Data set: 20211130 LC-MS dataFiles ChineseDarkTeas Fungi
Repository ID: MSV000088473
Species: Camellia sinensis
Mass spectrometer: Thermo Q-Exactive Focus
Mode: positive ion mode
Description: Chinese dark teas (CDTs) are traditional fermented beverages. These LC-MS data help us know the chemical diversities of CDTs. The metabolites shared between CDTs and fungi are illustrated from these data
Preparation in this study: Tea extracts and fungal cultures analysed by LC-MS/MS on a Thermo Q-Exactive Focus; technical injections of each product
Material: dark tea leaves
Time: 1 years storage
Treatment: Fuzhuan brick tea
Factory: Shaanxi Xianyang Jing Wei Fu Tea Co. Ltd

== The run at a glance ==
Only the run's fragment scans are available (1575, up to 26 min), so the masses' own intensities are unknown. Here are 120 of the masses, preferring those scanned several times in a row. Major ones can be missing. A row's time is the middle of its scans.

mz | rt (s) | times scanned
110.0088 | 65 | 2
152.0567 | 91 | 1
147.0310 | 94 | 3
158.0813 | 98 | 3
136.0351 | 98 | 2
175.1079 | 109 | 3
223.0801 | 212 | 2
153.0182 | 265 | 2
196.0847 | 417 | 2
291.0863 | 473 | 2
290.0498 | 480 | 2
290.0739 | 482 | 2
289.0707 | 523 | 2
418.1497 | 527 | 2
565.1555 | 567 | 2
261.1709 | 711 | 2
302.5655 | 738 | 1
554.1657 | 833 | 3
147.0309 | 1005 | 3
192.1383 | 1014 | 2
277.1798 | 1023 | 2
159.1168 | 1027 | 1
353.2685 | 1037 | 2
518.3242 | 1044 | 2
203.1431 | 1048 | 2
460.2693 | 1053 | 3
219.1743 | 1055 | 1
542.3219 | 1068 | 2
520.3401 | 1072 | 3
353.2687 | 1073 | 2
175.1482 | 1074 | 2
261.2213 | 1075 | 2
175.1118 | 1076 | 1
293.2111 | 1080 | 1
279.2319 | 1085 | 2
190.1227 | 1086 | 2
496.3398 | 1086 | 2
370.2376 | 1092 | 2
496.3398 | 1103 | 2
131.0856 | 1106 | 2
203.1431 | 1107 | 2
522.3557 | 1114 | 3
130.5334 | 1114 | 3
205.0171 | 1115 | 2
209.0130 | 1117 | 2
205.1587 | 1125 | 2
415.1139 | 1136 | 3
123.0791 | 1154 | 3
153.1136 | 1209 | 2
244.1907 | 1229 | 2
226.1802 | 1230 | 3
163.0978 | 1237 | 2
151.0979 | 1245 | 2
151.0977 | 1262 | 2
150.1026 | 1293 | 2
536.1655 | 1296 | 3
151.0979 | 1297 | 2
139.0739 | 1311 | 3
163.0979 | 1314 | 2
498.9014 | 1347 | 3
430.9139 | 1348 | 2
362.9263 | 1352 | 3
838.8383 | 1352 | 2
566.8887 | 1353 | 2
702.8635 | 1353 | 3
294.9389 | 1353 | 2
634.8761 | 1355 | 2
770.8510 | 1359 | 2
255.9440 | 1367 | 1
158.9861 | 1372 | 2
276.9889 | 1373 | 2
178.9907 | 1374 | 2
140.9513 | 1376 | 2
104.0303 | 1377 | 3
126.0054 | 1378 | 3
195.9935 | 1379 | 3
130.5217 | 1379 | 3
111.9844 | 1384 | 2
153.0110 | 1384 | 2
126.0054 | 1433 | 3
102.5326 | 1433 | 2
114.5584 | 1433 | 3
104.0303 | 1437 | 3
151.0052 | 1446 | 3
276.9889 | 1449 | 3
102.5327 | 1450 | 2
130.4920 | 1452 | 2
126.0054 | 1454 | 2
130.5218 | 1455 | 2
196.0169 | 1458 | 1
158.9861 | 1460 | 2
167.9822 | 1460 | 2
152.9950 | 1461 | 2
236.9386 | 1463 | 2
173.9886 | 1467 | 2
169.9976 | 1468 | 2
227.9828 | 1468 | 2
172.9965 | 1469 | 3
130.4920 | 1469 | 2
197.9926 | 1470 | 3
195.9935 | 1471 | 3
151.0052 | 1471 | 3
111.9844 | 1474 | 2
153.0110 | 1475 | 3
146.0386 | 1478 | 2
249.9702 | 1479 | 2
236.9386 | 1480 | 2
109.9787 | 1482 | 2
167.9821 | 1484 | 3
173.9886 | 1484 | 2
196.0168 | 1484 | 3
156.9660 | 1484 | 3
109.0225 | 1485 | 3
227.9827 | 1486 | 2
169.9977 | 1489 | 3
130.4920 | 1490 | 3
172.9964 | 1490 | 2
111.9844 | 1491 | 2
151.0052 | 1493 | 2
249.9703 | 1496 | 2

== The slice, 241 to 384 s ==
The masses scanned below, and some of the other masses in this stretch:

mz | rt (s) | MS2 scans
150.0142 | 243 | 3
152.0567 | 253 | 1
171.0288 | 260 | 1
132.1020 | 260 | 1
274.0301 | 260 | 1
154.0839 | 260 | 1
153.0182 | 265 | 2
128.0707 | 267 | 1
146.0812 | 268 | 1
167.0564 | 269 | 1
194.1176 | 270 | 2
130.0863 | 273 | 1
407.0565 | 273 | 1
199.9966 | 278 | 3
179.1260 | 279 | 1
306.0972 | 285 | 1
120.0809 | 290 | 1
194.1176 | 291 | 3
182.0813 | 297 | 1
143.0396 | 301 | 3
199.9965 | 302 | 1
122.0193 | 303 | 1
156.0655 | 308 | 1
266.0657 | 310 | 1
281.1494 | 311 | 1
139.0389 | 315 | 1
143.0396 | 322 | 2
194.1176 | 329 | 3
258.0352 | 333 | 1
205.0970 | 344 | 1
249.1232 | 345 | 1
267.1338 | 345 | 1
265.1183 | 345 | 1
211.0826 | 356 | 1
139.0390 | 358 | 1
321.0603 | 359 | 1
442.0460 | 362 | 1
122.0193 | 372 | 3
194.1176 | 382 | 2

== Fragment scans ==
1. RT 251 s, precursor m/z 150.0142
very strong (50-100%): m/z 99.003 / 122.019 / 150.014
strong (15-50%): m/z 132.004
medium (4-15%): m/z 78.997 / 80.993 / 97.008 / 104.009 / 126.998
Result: Mass differences fit H2O to 132.004, CO to 122.019.

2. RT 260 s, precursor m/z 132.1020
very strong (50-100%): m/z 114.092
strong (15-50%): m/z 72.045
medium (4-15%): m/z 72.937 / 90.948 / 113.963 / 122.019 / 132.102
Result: Assigned product ions: 114.092 C6H12NO+, 72.045 C3H6NO+. [M+H]+ of C6H13NO2; a weak lead is 4-hydroxy-N,N-dimethylbutanamide, CN(C)C(=O)CCCO or something close to it.

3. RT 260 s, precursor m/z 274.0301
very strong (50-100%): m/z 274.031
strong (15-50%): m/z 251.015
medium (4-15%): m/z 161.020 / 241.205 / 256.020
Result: Likely metal adduct ion.

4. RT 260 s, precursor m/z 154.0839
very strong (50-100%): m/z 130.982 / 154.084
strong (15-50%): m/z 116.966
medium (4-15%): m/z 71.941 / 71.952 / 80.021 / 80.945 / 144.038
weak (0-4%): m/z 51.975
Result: Elutes with scan 2, and the two masses fit one molecule, C6H13NO2, as [M+H]+ there and [M+Na]+ here. That would make the ion C6H13NNaO2+.

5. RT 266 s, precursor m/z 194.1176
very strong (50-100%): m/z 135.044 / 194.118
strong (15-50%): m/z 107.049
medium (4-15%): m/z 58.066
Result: Fragments: 135.044 C8H7O2+, 107.049 C7H7O+, 58.066 C3H8N+. Ion C11H16NO2+, likely [M]+ of C11H16NO2; structure open.
Possible structures for C11H16NO2 [M]+ (probability): 0.52 (4-carboxyphenyl)methyl-trimethylazanium, C[N+](C)(C)Cc1ccc(C(=O)O)cc1; 0.06 (3-carboxyphenyl)methyl-trimethylazanium, C[N+](C)(C)Cc1cccc(C(=O)O)c1; 0.42 none of these

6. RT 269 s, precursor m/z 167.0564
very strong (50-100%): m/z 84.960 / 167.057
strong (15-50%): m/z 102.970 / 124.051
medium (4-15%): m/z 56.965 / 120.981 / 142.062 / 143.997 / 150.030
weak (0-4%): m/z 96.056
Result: Assigned product ions: 150.030 C6H4N3O2+, 124.051 C5H6N3O+. Ion C6H7N4O2+, likely [M+H]+ of C6H6N4O2; structure open.

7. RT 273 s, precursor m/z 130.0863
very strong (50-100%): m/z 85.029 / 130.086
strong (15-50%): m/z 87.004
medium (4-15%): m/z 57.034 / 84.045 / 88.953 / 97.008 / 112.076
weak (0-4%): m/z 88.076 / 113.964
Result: Assigned ions: 112.076 C6H10NO+, 85.029 C4H5O2+, 84.045 C4H6NO+, 57.034 C3H5O+. Ion C6H12NO2+, likely [M+H]+ of C6H11NO2; structure open.
Possible structures for C6H11NO2 [M+H]+ (probability): 0.15 N-ethyl-4-hydroxybut-2-enamide, CCNC(=O)C=CCO; 0.85 none of these

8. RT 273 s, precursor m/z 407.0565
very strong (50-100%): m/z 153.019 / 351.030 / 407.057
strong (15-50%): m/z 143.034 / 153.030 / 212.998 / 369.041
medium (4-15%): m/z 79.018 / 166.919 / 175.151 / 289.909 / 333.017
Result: Fragments with one fitting formula: 143.034 C6H7O4+, 79.018 C5H3O+.

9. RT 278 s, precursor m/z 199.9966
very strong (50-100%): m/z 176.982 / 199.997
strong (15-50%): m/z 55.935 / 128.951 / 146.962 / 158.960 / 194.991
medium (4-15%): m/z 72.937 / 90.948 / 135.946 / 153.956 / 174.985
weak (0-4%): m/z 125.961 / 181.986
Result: Likely inorganic or metal-containing ion.

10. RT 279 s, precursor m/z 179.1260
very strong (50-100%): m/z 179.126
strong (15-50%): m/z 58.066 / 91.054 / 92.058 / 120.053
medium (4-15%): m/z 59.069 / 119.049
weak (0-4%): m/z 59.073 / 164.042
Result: Ion formula C11H16NO+; adduct and structure open. What was isolated is the M+1 isotope of that ion.

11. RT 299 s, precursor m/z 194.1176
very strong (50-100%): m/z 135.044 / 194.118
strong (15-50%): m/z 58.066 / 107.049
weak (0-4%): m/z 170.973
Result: Ion C11H16NO2+, likely [M]+ of C11H16NO2; structure open.
Possible structures for C11H16NO2 [M]+ (probability): 0.52 (4-carboxyphenyl)methyl-trimethylazanium, C[N+](C)(C)Cc1ccc(C(=O)O)cc1; 0.06 (3-carboxyphenyl)methyl-trimethylazanium, C[N+](C)(C)Cc1cccc(C(=O)O)c1; 0.42 none of these

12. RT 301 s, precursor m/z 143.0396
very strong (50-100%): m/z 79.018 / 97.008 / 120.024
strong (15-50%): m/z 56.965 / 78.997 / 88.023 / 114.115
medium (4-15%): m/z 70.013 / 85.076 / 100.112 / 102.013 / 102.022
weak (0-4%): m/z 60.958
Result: No confident match or formula.

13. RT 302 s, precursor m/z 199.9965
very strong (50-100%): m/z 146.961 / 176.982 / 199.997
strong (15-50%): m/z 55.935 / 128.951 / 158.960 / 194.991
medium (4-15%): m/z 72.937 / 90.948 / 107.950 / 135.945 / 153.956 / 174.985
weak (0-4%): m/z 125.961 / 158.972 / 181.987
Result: Likely inorganic or metal-containing ion.

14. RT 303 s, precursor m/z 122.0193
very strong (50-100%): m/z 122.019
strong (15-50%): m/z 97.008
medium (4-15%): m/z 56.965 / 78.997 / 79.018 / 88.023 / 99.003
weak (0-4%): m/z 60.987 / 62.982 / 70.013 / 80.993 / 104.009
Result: Mass differences fit H2O to 104.009.

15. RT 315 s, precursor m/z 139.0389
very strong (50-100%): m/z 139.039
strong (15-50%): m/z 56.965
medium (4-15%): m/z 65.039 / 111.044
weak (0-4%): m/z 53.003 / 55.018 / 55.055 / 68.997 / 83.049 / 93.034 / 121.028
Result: Assigned ions: 111.044 C6H7O2+, 93.034 C6H5O+, 65.039 C5H5+. Ion C7H7O3+, likely [M+H]+ of C7H6O3; structure open.
Possible structures for C7H6O3 [M+H]+ (probability): 0.08 O=c1ccc(O)ccc1O (in silico); 0.07 O=c1ccc(O)cc(O)c1 (in silico); 0.85 none of these

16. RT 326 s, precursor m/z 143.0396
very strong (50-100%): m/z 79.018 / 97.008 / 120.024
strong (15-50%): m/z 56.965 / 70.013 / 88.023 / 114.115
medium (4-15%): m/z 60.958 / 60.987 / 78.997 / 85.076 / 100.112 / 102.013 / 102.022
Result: Unknown.

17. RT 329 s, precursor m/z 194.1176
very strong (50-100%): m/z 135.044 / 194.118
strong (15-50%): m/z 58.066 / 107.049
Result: Assigned ions: 135.044 C8H7O2+, 107.049 C7H7O+. Ion C11H16NO2+, likely [M]+ of C11H16NO2; structure open.
Possible structures for C11H16NO2 [M]+ (probability): 0.52 (4-carboxyphenyl)methyl-trimethylazanium, C[N+](C)(C)Cc1ccc(C(=O)O)cc1; 0.06 (3-carboxyphenyl)methyl-trimethylazanium, C[N+](C)(C)Cc1cccc(C(=O)O)c1; 0.42 none of these

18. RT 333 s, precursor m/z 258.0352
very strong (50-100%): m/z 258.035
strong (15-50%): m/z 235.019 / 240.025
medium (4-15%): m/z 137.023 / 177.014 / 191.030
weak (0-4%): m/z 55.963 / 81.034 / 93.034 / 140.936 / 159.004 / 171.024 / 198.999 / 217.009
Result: Mass differences fit H2O to 240.025.

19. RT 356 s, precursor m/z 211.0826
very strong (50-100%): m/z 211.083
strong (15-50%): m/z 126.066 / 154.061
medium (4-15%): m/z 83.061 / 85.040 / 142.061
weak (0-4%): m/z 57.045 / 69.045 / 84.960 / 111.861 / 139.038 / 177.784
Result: Fragments: 154.061 C6H8N3O2+, 126.066 C5H8N3O+. [M+H]+ of C8H10N4O3; best candidate, uncertain: 1,3,7-trimethyluric acid, Cn1c(=O)c2c(nc(O)n2C)n(C)c1=O.
Possible structures for C8H10N4O3 [M+H]+ (probability): 0.52 1,3,7-trimethyluric acid, Cn1c(=O)c2c(nc(O)n2C)n(C)c1=O; 0.15 1,7,9-trimethyl-3H-purine-2,6,8-trione, Cn1c(=O)[nH]c2c(c1=O)n(C)c(=O)n2C; 0.11 1,3,9-trimethyluric acid, Cn1c(=O)c2[nH]c(=O)n(C)c2n(C)c1=O; 0.22 none of these

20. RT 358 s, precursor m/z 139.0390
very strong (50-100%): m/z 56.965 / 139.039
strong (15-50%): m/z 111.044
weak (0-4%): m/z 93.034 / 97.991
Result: Assigned ions: 111.044 C6H7O2+, 93.034 C6H5O+. Ion C7H7O3+, likely [M+H]+ of C7H6O3; structure open.

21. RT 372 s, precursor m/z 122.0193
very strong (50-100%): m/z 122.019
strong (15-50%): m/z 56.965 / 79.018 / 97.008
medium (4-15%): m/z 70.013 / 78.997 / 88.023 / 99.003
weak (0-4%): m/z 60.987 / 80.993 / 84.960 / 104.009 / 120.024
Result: Mass differences fit H2O to 104.009.

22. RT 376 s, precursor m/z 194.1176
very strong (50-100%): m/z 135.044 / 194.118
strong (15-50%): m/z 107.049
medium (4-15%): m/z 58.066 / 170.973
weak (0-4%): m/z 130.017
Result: Assigned ions: 135.044 C8H7O2+, 107.049 C7H7O+, 58.066 C3H8N+. Ion C11H16NO2+, likely [M]+ of C11H16NO2; structure open.
Possible structures for C11H16NO2 [M]+ (probability): 0.52 (4-carboxyphenyl)methyl-trimethylazanium, C[N+](C)(C)Cc1ccc(C(=O)O)cc1; 0.06 (3-carboxyphenyl)methyl-trimethylazanium, C[N+](C)(C)Cc1cccc(C(=O)O)c1; 0.42 none of these

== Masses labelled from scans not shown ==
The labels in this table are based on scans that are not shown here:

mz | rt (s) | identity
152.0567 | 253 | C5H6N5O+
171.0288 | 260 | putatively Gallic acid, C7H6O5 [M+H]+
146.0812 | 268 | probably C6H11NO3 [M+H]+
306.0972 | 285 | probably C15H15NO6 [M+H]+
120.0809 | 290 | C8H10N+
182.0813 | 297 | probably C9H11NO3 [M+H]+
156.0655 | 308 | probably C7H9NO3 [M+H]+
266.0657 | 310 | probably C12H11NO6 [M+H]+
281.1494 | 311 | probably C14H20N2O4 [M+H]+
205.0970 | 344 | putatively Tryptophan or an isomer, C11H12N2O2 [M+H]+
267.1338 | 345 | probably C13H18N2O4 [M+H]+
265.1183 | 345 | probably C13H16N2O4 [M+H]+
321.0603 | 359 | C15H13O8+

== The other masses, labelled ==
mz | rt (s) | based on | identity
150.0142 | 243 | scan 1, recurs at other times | unassigned (perhaps background, or a peak's tail)
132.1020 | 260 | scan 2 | tentatively 4-hydroxy-N,N-dimethylbutanamide or an isomer, C6H13NO2 [M+H]+
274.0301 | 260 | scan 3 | probably a metal adduct ion
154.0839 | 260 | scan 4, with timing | probably [M+Na]+ of the molecule that gives 132.1020 (tentatively 4-hydroxy-N,N-dimethylbutanamide or an isomer)
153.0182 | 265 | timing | probably [M+H-H2O]+ of the molecule that gives 171.0288 (putatively Gallic acid)
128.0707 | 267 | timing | probably [M+H-H2O]+ of the molecule that gives 146.0812 (C6H11NO3)
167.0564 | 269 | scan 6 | probably C6H6N4O2 [M+H]+
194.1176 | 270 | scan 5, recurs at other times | probably C11H16NO2 [M]+ (perhaps background, or a peak's tail)
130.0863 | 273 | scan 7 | probably C6H11NO2 [M+H]+
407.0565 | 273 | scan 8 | unassigned
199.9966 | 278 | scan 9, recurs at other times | probably an inorganic or metal-containing ion (perhaps background, or a peak's tail)
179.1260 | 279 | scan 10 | perhaps an isotope peak of C11H16NO+
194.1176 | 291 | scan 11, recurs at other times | probably C11H16NO2 [M]+ (perhaps background, or a peak's tail)
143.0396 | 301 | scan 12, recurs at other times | unassigned (perhaps background, or a peak's tail)
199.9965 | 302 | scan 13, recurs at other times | probably an inorganic or metal-containing ion (perhaps background, or a peak's tail)
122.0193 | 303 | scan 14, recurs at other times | unassigned (perhaps background, or a peak's tail)
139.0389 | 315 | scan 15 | probably C7H6O3 [M+H]+
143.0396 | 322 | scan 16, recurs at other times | unassigned (perhaps background, or a peak's tail)
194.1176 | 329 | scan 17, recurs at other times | probably C11H16NO2 [M]+ (perhaps background, or a peak's tail)
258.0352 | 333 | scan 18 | unassigned
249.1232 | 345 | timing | probably [M+H-H2O]+ of the molecule that gives 267.1338 (C13H18N2O4)
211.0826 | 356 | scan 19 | tentatively 1,3,7-trimethyluric acid, C8H10N4O3 [M+H]+
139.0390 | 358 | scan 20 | probably C7H6O3 [M+H]+
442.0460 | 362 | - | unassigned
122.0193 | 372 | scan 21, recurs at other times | unassigned (perhaps background, or a peak's tail)
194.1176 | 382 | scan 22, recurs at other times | probably C11H16NO2 [M]+ (perhaps background, or a peak's tail)

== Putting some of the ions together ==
- At 260 s, 2 masses probably come from one molecule, putatively Gallic acid (C7H6O5): 171.0288 [M+H]+ and 153.0182 [M+H-H2O]+.
- At 260 s, 2 masses probably come from one molecule, tentatively 4-hydroxy-N,N-dimethylbutanamide or an isomer (C6H13NO2): 132.1020 [M+H]+ and 154.0839 [M+Na]+.
- At 268 s, 2 masses probably come from one molecule, C6H11NO3: 146.0812 [M+H]+ and 128.0707 [M+H-H2O]+.
- At 345 s, 2 masses probably come from one molecule, C13H18N2O4: 267.1338 [M+H]+ and 249.1232 [M+H-H2O]+.